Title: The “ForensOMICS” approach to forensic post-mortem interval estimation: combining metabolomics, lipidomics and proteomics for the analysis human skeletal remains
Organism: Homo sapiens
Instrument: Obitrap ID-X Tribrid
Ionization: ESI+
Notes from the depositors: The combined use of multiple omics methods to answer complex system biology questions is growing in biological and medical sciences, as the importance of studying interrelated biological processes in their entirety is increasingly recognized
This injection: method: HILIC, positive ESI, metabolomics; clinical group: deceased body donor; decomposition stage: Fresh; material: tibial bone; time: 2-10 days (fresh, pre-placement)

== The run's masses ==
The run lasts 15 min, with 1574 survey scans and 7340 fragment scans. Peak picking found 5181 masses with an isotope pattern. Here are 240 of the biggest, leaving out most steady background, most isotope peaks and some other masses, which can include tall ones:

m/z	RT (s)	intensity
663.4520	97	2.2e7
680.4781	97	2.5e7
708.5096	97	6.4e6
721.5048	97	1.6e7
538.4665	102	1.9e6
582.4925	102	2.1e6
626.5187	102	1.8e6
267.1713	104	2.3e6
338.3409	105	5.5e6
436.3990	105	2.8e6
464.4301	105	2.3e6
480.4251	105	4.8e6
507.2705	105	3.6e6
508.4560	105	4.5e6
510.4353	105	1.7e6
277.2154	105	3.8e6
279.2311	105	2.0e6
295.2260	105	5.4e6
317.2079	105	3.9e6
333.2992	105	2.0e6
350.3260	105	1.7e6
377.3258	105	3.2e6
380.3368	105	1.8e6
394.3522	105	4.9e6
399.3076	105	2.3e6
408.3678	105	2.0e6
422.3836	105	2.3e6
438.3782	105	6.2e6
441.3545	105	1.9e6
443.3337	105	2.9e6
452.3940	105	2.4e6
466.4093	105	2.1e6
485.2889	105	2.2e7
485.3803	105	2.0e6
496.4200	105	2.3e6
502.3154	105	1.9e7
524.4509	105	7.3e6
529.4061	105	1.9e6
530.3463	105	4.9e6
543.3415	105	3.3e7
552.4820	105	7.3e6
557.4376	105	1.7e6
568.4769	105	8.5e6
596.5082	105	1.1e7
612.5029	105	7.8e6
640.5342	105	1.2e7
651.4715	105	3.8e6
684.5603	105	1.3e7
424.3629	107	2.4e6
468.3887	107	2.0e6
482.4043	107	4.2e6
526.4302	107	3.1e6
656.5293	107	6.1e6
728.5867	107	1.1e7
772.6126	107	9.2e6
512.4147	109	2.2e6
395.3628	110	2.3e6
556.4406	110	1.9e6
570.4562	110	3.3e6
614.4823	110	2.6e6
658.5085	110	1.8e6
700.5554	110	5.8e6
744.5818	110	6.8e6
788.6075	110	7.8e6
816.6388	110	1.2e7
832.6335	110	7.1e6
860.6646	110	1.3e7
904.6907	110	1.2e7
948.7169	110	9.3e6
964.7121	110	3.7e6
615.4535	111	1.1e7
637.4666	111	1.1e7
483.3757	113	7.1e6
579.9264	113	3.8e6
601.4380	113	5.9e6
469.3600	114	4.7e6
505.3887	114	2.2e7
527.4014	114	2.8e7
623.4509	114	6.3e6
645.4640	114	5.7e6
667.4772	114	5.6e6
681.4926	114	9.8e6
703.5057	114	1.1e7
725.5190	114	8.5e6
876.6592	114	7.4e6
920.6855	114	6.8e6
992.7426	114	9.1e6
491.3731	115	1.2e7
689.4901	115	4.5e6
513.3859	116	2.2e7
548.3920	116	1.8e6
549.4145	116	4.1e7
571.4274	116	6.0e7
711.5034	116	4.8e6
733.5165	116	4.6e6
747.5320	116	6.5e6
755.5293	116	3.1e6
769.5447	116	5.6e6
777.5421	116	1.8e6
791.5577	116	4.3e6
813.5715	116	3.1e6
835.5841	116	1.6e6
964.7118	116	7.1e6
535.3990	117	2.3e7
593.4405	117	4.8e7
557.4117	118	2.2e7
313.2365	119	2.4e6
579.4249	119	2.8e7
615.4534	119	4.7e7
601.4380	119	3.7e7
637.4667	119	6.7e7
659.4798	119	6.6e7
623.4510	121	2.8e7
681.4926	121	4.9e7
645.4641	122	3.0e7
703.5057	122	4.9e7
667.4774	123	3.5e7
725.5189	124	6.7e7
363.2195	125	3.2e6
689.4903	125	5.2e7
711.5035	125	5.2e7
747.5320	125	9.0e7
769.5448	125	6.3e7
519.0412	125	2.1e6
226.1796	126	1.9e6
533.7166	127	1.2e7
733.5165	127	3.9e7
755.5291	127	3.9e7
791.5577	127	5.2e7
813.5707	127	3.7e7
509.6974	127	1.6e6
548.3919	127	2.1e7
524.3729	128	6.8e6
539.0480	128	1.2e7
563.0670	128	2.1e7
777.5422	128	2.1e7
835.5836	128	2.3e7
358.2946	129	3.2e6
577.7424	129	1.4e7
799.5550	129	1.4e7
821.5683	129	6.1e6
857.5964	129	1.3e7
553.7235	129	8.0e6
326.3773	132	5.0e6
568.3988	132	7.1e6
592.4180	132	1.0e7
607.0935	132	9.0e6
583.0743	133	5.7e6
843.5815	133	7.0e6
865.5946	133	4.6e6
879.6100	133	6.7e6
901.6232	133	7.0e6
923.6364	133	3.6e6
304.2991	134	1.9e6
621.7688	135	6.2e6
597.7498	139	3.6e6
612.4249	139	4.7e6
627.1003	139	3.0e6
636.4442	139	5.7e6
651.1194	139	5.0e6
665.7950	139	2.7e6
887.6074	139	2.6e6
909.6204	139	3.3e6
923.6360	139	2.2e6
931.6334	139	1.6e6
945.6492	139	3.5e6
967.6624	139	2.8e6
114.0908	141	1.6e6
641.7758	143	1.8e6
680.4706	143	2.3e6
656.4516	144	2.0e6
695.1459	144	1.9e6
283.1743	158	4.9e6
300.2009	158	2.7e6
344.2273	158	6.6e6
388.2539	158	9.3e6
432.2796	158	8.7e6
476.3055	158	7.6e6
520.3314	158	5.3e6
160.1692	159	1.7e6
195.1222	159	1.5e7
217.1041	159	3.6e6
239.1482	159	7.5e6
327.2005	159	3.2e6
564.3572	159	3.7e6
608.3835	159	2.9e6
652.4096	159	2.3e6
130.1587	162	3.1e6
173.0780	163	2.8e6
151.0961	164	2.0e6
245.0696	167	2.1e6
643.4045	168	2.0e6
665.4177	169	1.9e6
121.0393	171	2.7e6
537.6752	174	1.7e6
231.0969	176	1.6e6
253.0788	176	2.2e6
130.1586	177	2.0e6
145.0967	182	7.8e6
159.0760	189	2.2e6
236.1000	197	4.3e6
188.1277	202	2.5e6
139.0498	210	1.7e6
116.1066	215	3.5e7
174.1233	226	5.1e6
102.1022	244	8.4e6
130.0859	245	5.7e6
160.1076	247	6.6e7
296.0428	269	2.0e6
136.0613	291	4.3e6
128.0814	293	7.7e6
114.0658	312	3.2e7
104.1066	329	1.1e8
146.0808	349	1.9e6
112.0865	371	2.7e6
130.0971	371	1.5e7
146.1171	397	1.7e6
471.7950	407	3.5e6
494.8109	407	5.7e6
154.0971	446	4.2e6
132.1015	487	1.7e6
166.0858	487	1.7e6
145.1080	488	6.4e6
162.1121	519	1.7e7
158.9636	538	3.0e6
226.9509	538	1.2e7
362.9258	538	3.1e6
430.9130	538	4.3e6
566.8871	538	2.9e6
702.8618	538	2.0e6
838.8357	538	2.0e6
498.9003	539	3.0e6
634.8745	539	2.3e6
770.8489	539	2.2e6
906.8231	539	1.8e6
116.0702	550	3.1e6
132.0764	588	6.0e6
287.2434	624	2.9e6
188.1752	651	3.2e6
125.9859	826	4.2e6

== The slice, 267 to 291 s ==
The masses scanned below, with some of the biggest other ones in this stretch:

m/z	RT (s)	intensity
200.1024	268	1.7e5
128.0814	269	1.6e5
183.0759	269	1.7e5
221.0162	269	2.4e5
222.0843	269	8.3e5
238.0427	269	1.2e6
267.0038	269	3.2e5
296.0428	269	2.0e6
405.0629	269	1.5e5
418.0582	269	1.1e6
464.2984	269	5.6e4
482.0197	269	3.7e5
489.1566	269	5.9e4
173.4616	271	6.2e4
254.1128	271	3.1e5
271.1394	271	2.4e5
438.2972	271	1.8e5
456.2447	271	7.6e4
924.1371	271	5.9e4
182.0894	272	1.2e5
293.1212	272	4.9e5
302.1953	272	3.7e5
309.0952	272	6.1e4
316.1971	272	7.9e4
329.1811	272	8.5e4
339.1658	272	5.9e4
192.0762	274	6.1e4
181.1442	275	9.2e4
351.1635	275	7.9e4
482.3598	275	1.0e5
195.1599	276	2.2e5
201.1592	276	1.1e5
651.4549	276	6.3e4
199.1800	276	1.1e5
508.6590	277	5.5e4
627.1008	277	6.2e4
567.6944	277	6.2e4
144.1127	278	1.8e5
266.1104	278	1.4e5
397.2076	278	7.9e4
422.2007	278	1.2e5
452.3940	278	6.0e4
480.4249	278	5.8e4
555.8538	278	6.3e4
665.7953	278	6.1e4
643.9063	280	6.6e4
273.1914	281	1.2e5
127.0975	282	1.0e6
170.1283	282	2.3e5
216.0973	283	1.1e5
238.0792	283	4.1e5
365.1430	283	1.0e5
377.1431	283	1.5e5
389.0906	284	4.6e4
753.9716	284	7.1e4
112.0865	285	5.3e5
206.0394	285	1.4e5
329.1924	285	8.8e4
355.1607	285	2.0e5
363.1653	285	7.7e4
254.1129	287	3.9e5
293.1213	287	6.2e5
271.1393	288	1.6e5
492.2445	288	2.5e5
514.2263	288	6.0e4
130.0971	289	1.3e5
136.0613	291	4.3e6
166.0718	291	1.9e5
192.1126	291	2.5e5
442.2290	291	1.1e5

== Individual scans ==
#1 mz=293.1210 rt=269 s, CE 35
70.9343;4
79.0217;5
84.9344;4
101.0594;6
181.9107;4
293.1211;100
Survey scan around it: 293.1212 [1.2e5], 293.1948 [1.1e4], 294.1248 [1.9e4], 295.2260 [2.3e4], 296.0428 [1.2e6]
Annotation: Best ion formula, uncertain: C11H18N4NaO4+. This scan alone may not settle the call.

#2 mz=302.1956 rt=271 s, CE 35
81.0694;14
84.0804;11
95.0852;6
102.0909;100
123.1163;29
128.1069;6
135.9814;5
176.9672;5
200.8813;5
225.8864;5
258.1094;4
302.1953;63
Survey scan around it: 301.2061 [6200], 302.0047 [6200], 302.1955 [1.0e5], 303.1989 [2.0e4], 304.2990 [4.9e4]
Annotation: [M+H]+ of C15H27NO5; best candidate, uncertain: CC1(C)CC(OC(=O)CCC(=O)O)CC(C)(C)N1CCO. Confidence 0.64.
Candidates for C15H27NO5 [M+H]+, with the chance of each:
CC1(C)CC(OC(=O)CCC(=O)O)CC(C)(C)N1CCO, p=0.64
CC1(C)CC(O)CC(C)(C)N1CCOC(=O)CCC(=O)O, p=0.05
CCON1C(C)(C)CC(OC(=O)CCC(=O)O)CC1(C)C, p=0.04
CC(O)N1C(C)(C)CC(OC(=O)CCC(=O)O)CC1(C)C, p=0.03
other, p=0.24
Peak formulas, by exact mass:
m/z 81.0694 C6H9+
m/z 84.0804 C5H10N+
m/z 95.0852 C7H11+
m/z 102.0909 C5H12NO+
m/z 123.1163 C9H15+
m/z 128.1069 C7H14NO+
m/z 302.1953 precursor

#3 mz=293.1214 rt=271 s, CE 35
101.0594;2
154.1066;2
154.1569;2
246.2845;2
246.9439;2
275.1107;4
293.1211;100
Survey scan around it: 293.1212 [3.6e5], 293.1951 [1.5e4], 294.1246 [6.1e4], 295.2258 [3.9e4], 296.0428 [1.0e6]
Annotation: Best ion formula, uncertain: C11H18N4NaO4+. This scan alone may not settle the call. Confidence 0.81.
Peak formulas, by exact mass:
m/z 101.0594 C5H9O2+
m/z 275.1107 C11H16N4NaO3+ (H2O lost)
m/z 293.1211 precursor

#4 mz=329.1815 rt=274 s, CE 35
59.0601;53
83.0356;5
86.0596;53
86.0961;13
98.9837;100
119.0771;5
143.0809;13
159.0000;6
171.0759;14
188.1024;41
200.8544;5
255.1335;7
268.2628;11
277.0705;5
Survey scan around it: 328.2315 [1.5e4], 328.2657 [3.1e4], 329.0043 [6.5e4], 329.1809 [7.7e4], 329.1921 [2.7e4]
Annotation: Best ion formula, uncertain: C14H25N4O5+. Confidence 0.53. The spectrum may be mixed.
Peak formulas, by exact mass:
m/z 59.0601 C2H7N2+
m/z 86.0596 C4H8NO+
m/z 86.0961 C5H12N+
m/z 143.0809 C6H11N2O2+
m/z 171.0759 C7H11N2O3+
m/z 188.1024 C7H14N3O3+
m/z 255.1335 C12H19N2O4+ (C2H6N2O lost)

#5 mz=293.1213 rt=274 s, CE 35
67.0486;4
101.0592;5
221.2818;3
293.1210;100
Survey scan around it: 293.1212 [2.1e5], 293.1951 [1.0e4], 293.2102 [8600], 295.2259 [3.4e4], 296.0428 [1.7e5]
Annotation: Best ion formula, uncertain: C11H18N4NaO4+. This scan alone may not settle the call.

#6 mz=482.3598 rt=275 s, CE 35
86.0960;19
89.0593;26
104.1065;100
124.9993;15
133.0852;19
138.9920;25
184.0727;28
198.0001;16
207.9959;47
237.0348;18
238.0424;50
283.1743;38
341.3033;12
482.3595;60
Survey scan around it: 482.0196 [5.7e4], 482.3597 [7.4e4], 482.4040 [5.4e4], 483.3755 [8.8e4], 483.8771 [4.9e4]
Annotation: C24H53NO6P+; most likely C24H52NO6P as [M+H]+. No structure assigned. Confidence 0.94.
Peak formulas, by exact mass:
m/z 86.0960 C5H12N+
m/z 104.1065 C5H14NO+
m/z 124.9993 C2H6O4P+
m/z 184.0727 C5H15NO4P+
m/z 341.3033 C21H41O3+
m/z 482.3595 precursor

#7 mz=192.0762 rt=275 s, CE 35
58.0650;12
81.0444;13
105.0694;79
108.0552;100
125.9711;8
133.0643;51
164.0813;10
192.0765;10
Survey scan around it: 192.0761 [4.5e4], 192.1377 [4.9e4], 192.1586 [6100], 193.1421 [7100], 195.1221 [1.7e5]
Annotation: The ion is C9H10N3O2+. Confidence 0.96.
Peak formulas, by exact mass:
m/z 81.0444 C4H5N2+
m/z 105.0694 C8H9+ (CHN3O2 lost)
m/z 108.0552 C5H6N3+ (C4H4O2 lost)
m/z 164.0813 C8H10N3O+ (CO lost)
m/z 192.0765 precursor

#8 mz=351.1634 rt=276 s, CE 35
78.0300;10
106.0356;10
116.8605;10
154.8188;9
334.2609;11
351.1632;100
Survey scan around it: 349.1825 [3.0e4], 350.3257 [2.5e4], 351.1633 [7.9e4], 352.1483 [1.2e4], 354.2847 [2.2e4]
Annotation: Best ion formula, uncertain: C14H24N4NaO5+. Another ion of the same compound would help confirm this.

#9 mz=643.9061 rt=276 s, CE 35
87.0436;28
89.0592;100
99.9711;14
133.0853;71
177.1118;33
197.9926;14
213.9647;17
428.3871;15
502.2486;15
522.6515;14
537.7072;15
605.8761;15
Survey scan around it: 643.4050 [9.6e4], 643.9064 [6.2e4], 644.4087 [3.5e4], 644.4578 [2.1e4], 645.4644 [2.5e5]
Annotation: No formula scored well. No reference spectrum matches. The spectrum may be mixed.

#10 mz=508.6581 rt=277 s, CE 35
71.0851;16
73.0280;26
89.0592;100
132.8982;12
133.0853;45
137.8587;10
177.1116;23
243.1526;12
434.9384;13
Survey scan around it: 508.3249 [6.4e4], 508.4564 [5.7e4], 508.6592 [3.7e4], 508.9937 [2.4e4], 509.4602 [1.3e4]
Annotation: No formula scored well. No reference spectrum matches. The spectrum may be mixed.

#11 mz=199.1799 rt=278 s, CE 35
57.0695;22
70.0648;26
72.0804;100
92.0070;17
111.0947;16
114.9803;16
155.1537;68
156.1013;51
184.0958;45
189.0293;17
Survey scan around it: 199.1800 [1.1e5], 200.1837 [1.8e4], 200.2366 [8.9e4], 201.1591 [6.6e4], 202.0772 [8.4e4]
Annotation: Best ion formula, uncertain: C11H23N2O+. Confidence 0.78.
Peak formulas, by exact mass:
m/z 57.0695 C4H9+
m/z 70.0648 C4H8N+
m/z 72.0804 C4H10N+
m/z 155.1537 C9H19N2+ (C2H4O lost)

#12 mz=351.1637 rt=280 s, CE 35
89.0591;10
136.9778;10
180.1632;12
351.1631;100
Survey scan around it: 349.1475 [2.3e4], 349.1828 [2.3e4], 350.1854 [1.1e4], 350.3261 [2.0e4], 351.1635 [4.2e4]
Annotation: Best ion formula, uncertain: C14H24N4NaO5+. Another ion of the same compound would help confirm this.

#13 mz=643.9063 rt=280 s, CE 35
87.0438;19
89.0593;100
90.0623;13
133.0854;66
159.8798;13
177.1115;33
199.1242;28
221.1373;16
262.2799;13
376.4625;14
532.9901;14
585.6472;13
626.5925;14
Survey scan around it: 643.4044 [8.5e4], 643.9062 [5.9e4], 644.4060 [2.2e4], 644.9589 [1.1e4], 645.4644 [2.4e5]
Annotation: No formula scored well. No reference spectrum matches. The spectrum may be mixed.

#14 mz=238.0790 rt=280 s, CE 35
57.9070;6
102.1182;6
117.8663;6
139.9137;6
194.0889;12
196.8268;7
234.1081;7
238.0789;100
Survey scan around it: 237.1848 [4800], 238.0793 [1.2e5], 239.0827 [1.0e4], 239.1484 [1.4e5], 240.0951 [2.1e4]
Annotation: Best ion formula, uncertain: C8H13N3NaO4+. This scan alone may not settle the call.

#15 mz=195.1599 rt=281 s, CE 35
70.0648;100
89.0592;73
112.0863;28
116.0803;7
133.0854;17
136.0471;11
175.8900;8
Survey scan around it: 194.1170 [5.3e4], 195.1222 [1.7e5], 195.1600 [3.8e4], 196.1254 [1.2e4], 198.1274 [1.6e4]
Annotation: The ion is C10H19N4+. This scan alone may not settle the call. Confidence 0.96. The spectrum may be mixed.
Peak formulas, by exact mass:
m/z 70.0648 C4H8N+
m/z 112.0863 C5H10N3+ (C5H9N lost)

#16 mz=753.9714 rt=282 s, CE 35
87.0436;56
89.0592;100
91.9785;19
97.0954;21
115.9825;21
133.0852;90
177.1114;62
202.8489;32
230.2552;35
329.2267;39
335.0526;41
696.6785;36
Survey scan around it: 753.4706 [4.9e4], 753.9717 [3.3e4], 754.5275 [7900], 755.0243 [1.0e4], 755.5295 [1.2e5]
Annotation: No formula scored well. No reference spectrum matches. The spectrum may be mixed.

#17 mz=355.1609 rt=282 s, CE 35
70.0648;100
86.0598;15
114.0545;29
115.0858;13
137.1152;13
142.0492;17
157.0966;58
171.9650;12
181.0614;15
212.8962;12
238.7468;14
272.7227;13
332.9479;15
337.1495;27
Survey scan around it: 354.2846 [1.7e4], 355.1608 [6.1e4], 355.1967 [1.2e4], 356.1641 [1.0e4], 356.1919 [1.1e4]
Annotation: Best ion formula, uncertain: C15H23N4O6+. Confidence 0.50.
Peak formulas, by exact mass:
m/z 70.0648 C4H8N+
m/z 86.0598 C4H8NO+
m/z 114.0545 C5H8NO2+
m/z 115.0858 C5H11N2O+
m/z 142.0492 C6H8NO3+
m/z 157.0966 C7H13N2O2+
m/z 337.1495 C15H21N4O5+ (H2O lost)

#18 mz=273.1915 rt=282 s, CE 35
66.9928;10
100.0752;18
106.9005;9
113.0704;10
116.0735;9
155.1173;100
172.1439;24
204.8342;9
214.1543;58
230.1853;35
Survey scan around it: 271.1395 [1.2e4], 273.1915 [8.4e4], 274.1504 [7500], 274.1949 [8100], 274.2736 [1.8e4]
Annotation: Best ion formula, uncertain: C12H25N4O3+. Confidence 0.79.
Peak formulas, by exact mass:
m/z 100.0752 C5H10NO+
m/z 113.0704 C5H9N2O+
m/z 155.1173 C8H15N2O+
m/z 172.1439 C8H18N3O+
m/z 214.1543 C10H20N3O2+ (C2H5NO lost)
m/z 230.1853 C11H24N3O2+ (HNCO lost)

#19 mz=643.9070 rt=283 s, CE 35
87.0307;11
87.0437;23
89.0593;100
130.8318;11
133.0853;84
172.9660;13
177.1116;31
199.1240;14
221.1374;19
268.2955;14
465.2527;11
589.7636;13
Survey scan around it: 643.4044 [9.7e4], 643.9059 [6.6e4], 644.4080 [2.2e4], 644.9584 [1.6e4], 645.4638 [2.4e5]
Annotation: No formula scored well. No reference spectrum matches. The spectrum may be mixed.

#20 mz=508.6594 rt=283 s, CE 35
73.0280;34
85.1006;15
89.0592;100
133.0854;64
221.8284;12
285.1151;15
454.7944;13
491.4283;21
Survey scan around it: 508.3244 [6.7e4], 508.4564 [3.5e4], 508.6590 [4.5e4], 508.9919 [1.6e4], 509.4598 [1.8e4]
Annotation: No formula scored well. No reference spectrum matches. The spectrum may be mixed.

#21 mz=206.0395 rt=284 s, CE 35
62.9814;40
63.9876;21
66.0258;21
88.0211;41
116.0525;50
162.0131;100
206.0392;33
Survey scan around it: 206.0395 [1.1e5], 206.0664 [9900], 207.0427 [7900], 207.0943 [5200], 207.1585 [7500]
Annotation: Candidate ion formulas, none certain: C7H13NO2PS+, score 0.11. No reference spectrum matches.

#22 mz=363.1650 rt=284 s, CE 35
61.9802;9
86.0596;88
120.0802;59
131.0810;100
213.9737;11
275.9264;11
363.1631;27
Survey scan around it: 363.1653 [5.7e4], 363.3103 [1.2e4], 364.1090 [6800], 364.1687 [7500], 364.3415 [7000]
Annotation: C17H23N4O5+; most likely C17H22N4O5 as [M+H]+. No structure assigned. Confidence 0.75.
Candidates for C17H22N4O5 [M+H]+, with the chance of each:
NC(=O)C1CC(O)CN1C(=O)C(Cc1ccccc1)NC(=O)CNC=O (in silico), p=0.14
other, p=0.86
Peak formulas, by exact mass:
m/z 86.0596 C4H8NO+
m/z 120.0802 C8H10N+
m/z 131.0810 C5H11N2O2+
m/z 363.1631 precursor

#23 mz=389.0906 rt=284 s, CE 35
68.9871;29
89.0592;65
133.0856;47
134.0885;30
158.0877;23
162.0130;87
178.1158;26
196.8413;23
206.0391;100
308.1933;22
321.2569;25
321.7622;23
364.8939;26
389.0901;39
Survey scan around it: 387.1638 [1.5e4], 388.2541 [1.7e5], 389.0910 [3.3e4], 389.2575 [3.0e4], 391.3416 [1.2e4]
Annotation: Candidate ion formulas, none certain: C17H17N4O5S+, score 0.11. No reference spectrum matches.

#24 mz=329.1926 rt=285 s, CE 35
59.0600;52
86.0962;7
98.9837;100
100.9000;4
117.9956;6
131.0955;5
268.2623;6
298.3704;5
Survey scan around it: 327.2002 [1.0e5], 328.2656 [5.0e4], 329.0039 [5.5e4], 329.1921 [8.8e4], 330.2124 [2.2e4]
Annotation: No formula scored well. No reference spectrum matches.

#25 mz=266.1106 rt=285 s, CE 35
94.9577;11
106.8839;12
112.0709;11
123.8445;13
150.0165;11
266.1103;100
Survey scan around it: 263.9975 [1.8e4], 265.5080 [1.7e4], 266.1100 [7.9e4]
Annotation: The ion is C10H17N3NaO4+. Another ion of the same compound would help confirm this.

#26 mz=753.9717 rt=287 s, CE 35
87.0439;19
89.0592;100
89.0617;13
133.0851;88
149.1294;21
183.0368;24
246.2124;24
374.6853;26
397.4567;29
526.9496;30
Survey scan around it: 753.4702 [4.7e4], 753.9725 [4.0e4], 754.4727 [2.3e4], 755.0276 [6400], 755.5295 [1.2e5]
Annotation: No formula scored well. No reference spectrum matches. The spectrum may be mixed.

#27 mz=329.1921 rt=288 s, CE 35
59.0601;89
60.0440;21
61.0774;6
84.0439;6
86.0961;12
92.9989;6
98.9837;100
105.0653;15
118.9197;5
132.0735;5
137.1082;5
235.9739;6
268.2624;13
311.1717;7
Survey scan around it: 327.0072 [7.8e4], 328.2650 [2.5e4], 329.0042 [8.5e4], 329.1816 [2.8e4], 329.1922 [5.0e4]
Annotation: No formula scored well. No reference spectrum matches. The spectrum may be mixed.

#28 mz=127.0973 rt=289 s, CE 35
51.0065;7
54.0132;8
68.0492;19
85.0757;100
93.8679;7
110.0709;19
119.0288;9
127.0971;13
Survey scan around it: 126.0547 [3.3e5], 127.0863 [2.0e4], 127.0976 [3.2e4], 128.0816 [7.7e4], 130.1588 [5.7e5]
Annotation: C5H11N4+; most likely C5H10N4 as [M+H]+. No structure assigned. Confidence 0.86. The spectrum may be mixed.
Candidates for C5H10N4 [M+H]+, with the chance of each:
2-(3-cyanopropyl)guanidine, N#CCCCN=C(N)N, p=0.49
5,6-dihydro-1H-pyridazine-2-carboximidamide, N=C(N)N1C=CCCN1, p=0.04
other, p=0.47
Peak formulas, by exact mass:
m/z 68.0492 C4H6N+ (CH5N3 lost)
m/z 85.0757 C4H9N2+ (CH2N2 lost)
m/z 110.0709 C5H8N3+ (NH3 lost)
m/z 127.0971 precursor

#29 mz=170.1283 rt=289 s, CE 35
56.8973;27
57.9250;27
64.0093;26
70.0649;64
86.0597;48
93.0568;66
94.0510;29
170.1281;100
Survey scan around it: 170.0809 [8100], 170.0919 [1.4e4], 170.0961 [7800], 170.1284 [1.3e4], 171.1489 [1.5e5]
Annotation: Best ion formula, uncertain: C8H16N3O+. Confidence 0.51. The spectrum may be mixed.
Peak formulas, by exact mass:
m/z 70.0649 C4H8N+
m/z 86.0597 C4H8NO+ (C4H8N2 lost)
m/z 93.0568 C6H7N+•
m/z 170.1281 precursor

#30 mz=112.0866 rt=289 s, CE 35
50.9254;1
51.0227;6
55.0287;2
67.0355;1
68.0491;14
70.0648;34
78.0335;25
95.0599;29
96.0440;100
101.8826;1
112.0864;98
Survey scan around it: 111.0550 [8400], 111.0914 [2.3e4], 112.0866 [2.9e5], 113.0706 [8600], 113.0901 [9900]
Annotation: C5H10N3+; most likely C5H9N3 as [M+H]+. No structure assigned.

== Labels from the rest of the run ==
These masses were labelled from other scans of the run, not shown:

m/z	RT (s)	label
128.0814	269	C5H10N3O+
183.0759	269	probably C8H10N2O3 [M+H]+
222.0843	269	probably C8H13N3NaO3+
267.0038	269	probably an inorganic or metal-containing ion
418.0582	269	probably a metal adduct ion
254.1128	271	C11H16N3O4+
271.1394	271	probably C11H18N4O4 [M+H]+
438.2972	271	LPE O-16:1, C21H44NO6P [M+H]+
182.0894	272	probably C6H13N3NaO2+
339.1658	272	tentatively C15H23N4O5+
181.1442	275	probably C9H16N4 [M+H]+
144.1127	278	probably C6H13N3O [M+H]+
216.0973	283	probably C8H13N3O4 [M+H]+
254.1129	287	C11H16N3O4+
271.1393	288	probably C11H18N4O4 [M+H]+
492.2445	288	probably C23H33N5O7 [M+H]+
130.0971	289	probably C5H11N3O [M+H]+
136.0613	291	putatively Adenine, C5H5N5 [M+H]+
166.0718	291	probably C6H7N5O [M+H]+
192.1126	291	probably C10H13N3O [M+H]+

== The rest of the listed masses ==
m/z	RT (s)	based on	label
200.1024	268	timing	probably [M+NH4]+ of the molecule that gives 183.0759 (C8H10N2O3)
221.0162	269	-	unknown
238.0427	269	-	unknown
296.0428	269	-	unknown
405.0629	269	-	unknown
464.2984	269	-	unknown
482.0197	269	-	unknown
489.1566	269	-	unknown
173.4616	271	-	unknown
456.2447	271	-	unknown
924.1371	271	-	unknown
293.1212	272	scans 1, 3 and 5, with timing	probably [M+Na]+ of the molecule that gives 271.1394 (C11H18N4O4)
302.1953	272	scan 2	tentatively CC1(C)CC(OC(=O)CCC(=O)O)CC(C)(C)N1CCO, C15H27NO5 [M+H]+, usually a lab contaminant
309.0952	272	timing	probably [M+K]+ of the molecule that gives 271.1394 (C11H18N4O4)
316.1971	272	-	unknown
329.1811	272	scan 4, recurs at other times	tentatively C14H25N4O5+ (the spectrum may be mixed) (perhaps background, or a peak's tail)
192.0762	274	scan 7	C9H10N3O2+
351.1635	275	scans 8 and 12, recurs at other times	tentatively C14H24N4NaO5+ (perhaps background, or a peak's tail)
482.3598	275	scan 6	probably C24H52NO6P [M+H]+
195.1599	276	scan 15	probably C10H19N4+ (the spectrum may be mixed)
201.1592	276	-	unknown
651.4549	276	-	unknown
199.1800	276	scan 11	tentatively C11H23N2O+
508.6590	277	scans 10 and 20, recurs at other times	unknown (perhaps background, or a peak's tail)
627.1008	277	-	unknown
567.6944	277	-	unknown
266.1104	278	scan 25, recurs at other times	probably C10H17N3NaO4+ (perhaps background, or a peak's tail)
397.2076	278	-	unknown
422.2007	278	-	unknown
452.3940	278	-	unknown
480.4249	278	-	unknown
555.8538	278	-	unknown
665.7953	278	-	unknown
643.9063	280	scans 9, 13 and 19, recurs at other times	unknown (perhaps background, or a peak's tail)
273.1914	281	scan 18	tentatively C12H25N4O3+
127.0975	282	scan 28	probably C5H10N4 [M+H]+ (the spectrum may be mixed)
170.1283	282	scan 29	tentatively C8H16N3O+ (the spectrum may be mixed)
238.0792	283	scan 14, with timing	probably [M+Na]+ of the molecule that gives 216.0973 (C8H13N3O4)
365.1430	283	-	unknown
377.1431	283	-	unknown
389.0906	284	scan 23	unknown
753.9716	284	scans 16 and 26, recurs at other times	unknown (perhaps background, or a peak's tail)
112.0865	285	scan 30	probably C5H9N3 [M+H]+
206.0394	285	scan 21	unknown
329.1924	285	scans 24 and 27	unknown
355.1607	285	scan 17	tentatively C15H23N4O6+
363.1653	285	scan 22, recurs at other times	probably C17H22N4O5 [M+H]+ (perhaps background, or a peak's tail)
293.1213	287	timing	probably [M+Na]+ of the molecule that gives 271.1393 (C11H18N4O4)
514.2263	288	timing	probably [M+Na]+ of the molecule that gives 492.2445 (C23H33N5O7)
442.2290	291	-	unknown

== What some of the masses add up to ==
- At 269 s, 2 masses probably come from one molecule, C8H10N2O3: 183.0759 [M+H]+ and 200.1024 [M+NH4]+.
- At 271 s, 3 masses probably come from one molecule, C11H18N4O4: 271.1394 [M+H]+, 293.1212 [M+Na]+ and 309.0952 [M+K]+.
- At 283 s, 2 masses probably come from one molecule, C8H13N3O4: 216.0973 [M+H]+ and 238.0792 [M+Na]+.
- At 288 s, 2 masses probably come from one molecule, C23H33N5O7: 492.2445 [M+H]+ and 514.2263 [M+Na]+.
- At 288 s, 2 masses probably come from one molecule, C11H18N4O4: 271.1393 [M+H]+ and 293.1213 [M+Na]+.